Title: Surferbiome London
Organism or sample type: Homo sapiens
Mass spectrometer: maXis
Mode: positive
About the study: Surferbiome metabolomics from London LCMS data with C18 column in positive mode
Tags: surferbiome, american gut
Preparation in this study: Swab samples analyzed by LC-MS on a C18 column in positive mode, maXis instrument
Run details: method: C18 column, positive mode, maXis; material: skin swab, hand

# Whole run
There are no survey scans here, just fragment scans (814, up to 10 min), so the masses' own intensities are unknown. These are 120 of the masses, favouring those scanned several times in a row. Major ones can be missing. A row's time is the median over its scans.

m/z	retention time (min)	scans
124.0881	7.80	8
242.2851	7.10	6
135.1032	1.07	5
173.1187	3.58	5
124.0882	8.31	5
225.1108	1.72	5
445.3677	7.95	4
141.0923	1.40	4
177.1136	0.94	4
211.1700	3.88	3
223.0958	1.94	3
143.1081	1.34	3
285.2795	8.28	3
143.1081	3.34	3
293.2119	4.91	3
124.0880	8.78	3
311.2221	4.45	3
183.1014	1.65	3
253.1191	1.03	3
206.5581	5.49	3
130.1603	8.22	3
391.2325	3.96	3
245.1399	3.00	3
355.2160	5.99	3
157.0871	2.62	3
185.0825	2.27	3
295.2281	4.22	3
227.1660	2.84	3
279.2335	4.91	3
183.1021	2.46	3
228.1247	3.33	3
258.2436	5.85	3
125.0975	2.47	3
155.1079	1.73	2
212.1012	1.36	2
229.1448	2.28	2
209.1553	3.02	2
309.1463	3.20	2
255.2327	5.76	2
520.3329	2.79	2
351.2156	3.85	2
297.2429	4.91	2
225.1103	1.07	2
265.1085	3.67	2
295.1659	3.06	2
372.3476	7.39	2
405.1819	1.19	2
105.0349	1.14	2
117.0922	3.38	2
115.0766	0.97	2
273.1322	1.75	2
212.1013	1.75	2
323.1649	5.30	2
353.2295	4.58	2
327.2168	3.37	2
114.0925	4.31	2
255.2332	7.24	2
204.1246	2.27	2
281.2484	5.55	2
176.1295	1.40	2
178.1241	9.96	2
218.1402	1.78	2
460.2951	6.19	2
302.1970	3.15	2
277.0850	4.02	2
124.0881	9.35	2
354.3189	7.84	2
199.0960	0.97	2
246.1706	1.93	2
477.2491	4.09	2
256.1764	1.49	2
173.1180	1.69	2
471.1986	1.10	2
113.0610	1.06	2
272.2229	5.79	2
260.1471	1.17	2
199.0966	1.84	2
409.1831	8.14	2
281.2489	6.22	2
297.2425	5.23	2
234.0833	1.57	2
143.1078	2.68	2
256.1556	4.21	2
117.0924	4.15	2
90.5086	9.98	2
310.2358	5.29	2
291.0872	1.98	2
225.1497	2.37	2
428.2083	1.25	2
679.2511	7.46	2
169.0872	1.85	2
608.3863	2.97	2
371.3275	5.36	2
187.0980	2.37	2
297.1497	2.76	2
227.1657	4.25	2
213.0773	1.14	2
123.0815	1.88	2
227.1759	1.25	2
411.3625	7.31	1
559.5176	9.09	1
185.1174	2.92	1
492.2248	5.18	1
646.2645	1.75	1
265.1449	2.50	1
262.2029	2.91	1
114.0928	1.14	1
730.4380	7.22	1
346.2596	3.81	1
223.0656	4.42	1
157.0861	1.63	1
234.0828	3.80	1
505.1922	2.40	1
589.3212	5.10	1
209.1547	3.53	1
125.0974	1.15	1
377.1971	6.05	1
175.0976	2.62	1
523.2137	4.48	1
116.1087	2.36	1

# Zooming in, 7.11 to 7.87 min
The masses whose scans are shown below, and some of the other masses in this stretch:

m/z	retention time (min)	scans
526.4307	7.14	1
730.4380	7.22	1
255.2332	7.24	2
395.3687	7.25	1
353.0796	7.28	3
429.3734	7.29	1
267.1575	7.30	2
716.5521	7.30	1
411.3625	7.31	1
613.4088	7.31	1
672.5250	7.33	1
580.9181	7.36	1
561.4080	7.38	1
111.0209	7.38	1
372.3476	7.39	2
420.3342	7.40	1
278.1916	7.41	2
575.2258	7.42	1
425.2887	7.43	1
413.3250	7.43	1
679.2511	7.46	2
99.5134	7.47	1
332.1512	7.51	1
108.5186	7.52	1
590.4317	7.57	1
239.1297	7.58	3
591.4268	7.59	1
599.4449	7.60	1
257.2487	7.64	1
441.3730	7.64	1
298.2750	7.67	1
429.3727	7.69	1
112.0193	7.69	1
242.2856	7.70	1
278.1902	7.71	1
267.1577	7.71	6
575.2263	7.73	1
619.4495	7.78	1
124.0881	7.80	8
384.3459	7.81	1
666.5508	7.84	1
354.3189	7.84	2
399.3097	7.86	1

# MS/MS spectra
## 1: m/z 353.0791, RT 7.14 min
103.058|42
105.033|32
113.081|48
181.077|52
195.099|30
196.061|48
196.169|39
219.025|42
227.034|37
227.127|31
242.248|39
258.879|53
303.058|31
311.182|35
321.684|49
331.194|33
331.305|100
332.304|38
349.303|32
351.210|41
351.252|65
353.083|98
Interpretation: Small ions: 113.081 C4H9N4+.

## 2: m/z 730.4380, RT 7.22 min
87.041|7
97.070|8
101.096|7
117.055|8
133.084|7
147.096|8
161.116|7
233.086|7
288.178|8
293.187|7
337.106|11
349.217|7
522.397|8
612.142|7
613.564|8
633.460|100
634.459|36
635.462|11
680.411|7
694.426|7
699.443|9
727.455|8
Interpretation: Small ions: 117.055 C5H9O3+, 101.096 C6H13O+.

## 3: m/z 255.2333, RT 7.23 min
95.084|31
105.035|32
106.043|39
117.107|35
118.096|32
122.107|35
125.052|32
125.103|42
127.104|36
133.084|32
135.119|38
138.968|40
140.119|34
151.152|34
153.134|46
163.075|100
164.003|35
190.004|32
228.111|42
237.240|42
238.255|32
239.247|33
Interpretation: Tentative composition C16H31O2+. A better scan would help confirm this. Some main peaks are unassigned, so the spectrum may be mixed.

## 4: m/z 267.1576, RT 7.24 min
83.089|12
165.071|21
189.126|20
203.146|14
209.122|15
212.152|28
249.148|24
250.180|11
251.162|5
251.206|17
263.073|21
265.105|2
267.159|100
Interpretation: Tentative composition C15H23O4+. The call may need more than this one scan.

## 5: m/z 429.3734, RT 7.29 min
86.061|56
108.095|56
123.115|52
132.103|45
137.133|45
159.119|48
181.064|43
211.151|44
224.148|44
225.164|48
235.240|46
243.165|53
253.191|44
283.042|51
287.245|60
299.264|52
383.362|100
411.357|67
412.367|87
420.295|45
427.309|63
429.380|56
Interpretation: Tentative composition C29H49O2+. Some main peaks are unassigned, so the spectrum may be mixed.

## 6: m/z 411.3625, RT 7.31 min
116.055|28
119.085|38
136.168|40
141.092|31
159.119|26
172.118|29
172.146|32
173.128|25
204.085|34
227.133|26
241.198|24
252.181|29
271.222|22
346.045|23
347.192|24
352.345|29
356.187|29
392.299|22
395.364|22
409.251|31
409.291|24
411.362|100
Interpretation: Tentative composition C29H47O+. Another ion of the same compound would help confirm this. Some main peaks are unassigned, so the spectrum may be mixed.

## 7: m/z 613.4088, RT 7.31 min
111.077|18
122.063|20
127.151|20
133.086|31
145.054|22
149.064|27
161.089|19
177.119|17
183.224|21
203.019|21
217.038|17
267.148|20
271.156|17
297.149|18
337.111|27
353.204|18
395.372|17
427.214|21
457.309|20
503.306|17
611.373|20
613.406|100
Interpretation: Tentative composition C35H58NaO7+. Another ion of the same compound would help confirm this. Some main peaks are unassigned, so the spectrum may be mixed.

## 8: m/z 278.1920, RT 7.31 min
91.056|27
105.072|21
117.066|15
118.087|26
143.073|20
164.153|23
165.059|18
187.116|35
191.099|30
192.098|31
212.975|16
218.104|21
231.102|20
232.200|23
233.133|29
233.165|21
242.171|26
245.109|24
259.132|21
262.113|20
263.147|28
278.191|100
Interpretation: The ion is C20H24N+. A better scan would help confirm this. Some main peaks are unassigned, so the spectrum may be mixed.

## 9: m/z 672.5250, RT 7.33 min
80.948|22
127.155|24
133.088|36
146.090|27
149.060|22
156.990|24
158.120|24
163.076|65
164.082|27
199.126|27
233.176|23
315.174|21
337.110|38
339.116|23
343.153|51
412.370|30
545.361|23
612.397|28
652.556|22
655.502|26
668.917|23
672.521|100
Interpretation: Tentative composition C34H74NO11+. A better scan would help confirm this.

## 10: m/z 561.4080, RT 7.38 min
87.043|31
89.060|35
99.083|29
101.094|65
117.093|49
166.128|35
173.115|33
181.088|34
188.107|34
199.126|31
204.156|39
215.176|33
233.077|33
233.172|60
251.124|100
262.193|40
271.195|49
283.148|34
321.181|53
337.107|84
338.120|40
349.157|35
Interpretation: Small ions: 89.060 C4H9O2+, 87.043 C4H7O2+. Often a marker: 89.060 (polyethylene glycol unit); isomers are possible.

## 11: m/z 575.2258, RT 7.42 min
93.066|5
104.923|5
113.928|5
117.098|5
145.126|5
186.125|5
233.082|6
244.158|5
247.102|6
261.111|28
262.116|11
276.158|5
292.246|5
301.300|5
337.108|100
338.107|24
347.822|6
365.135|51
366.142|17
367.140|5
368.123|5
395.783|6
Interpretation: C31H36NaO9+; most likely C31H36O9 as [M+Na]+. No structure assigned. Estimated probability 0.75.
Peak formulas, by exact mass: 261.111 C15H17O4+; 337.108 C20H17O5+; 366.142 C20H23NaO5+•

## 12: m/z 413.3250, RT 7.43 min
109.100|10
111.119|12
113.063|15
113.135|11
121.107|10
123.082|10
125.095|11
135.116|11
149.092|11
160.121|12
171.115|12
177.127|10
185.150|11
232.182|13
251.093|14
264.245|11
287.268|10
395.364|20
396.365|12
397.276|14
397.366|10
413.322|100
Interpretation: Tentative composition C22H46NaO5+. Another ion of the same compound would help confirm this.

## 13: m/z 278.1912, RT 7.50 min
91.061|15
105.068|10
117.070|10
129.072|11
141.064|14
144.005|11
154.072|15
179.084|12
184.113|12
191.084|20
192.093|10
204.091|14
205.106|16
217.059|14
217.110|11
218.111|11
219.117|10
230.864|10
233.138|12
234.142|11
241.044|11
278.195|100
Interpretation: Mass differences fit C3H9N to 219.117. Small ions: 117.070 C9H9+.

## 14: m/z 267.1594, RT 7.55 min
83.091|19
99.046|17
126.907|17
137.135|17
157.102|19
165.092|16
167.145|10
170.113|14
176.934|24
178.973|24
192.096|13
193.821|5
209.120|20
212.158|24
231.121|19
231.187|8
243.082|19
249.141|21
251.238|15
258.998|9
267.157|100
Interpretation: Tentative composition C15H23O4+. A better scan would help confirm this. Some main peaks are unassigned, so the spectrum may be mixed.

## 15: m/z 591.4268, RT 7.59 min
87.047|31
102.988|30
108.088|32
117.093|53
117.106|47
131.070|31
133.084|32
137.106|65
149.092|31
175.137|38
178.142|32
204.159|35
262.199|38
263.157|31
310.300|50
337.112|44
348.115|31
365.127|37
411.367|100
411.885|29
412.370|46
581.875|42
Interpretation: Tentative composition C35H59O7+. A better scan would help confirm this. Some main peaks are unassigned, so the spectrum may be mixed.

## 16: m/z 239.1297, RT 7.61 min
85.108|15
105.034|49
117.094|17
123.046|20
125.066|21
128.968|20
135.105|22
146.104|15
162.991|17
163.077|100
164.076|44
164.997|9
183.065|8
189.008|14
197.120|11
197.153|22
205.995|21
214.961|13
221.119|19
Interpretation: The ion is C13H19O4+. A better scan would help confirm this. Some main peaks are unassigned, so the spectrum may be mixed.

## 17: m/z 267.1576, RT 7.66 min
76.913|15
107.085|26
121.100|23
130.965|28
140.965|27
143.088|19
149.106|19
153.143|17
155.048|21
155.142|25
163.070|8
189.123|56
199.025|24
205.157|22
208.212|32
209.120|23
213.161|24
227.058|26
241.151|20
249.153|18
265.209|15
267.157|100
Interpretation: Tentative composition C15H23O4+. A better scan would help confirm this. Some main peaks are unassigned, so the spectrum may be mixed.

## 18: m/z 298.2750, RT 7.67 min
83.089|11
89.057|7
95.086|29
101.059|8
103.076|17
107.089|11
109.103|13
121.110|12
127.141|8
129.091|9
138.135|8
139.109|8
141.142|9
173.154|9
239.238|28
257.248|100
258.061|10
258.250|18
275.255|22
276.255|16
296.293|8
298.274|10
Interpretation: Tentative composition C18H36NO2+.

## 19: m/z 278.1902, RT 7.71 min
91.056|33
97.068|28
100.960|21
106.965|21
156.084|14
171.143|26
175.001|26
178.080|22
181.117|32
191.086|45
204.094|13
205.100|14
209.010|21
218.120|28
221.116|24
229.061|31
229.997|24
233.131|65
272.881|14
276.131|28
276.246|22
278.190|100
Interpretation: Tentative composition C20H24N+. Some main peaks are unassigned, so the spectrum may be mixed.

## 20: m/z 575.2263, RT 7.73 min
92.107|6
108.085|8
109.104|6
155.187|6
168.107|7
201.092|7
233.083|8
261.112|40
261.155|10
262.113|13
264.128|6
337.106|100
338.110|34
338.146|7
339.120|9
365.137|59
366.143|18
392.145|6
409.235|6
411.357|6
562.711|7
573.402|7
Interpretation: C31H36NaO9+; most likely C31H36O9 as [M+Na]+. No structure assigned. Estimated probability 0.73.
Peak formulas, by exact mass: 261.112 C15H17O4+; 337.106 C20H17O5+

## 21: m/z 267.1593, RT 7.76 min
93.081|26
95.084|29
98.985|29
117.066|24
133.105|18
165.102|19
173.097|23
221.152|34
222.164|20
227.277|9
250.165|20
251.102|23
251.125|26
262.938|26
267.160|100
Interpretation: Tentative composition C15H23O4+. A better scan would help confirm this.

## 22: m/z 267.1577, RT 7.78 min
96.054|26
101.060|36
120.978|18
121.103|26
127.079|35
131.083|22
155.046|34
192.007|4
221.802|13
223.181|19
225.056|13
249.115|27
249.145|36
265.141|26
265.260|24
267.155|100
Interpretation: Mass differences fit H2O to 249.145. Small ions: 101.060 C5H9O2+.

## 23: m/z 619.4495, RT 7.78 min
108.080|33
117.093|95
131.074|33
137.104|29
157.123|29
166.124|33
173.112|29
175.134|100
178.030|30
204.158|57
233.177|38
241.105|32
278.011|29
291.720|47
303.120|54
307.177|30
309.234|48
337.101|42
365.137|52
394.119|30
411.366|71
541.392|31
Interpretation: Small ions: 108.080 C7H10N+.

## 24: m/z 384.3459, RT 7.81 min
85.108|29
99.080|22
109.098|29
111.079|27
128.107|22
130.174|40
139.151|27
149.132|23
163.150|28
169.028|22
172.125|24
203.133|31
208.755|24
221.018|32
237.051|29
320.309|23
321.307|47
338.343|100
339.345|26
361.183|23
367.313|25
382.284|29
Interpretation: Tentative composition C23H46NO3+. A better scan would help confirm this. Some main peaks are unassigned, so the spectrum may be mixed.

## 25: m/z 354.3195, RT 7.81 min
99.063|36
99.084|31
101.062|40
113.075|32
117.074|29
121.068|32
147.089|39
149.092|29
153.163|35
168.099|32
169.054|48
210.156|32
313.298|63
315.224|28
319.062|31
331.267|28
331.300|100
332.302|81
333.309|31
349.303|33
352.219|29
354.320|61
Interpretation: Small ions: 153.163 C11H21+.

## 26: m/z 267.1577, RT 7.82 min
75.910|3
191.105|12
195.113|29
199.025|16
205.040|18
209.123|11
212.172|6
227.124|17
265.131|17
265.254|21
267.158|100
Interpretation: Tentative composition C15H23O4+. A better scan would help confirm this.

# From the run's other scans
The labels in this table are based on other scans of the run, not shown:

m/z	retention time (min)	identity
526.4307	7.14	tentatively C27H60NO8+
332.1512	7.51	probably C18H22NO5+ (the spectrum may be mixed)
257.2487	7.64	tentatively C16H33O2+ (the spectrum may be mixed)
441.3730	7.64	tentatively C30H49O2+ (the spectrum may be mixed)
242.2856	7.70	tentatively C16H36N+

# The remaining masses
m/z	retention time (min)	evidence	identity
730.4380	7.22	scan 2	unknown
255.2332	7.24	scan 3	tentatively C16H31O2+ (the spectrum may be mixed)
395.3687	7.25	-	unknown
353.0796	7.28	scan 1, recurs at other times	unknown (perhaps background, or a peak's tail)
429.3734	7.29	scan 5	tentatively C29H49O2+ (the spectrum may be mixed)
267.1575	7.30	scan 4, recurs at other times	tentatively C15H23O4+ (perhaps background, or a peak's tail)
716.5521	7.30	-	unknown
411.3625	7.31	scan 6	tentatively C29H47O+ (the spectrum may be mixed)
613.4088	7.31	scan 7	tentatively C35H58NaO7+ (the spectrum may be mixed)
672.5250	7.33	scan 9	tentatively C34H74NO11+
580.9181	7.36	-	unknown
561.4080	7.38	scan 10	unknown
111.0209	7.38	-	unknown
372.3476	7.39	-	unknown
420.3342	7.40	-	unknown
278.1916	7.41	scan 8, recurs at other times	probably C20H24N+ (the spectrum may be mixed) (perhaps background, or a peak's tail)
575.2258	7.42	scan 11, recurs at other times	probably C31H36O9 [M+Na]+ (perhaps background, or a peak's tail)
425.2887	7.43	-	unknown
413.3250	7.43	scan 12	tentatively C22H46NaO5+
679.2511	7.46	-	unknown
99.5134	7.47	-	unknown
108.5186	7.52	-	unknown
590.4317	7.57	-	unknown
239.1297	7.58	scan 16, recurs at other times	probably C13H19O4+ (the spectrum may be mixed) (perhaps background, or a peak's tail)
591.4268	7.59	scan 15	tentatively C35H59O7+ (the spectrum may be mixed)
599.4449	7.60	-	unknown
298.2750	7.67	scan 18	tentatively C18H36NO2+
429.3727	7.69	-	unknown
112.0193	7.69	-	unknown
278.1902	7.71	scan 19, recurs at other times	tentatively C20H24N+ (the spectrum may be mixed) (perhaps background, or a peak's tail)
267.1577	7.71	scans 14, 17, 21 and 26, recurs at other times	tentatively C15H23O4+ (the spectrum may be mixed) (perhaps background, or a peak's tail)
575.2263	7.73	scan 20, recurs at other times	probably C31H36O9 [M+Na]+ (perhaps background, or a peak's tail)
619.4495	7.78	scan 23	unknown
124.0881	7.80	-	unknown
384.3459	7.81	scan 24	tentatively C23H46NO3+ (the spectrum may be mixed)
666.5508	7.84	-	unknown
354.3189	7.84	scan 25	unknown
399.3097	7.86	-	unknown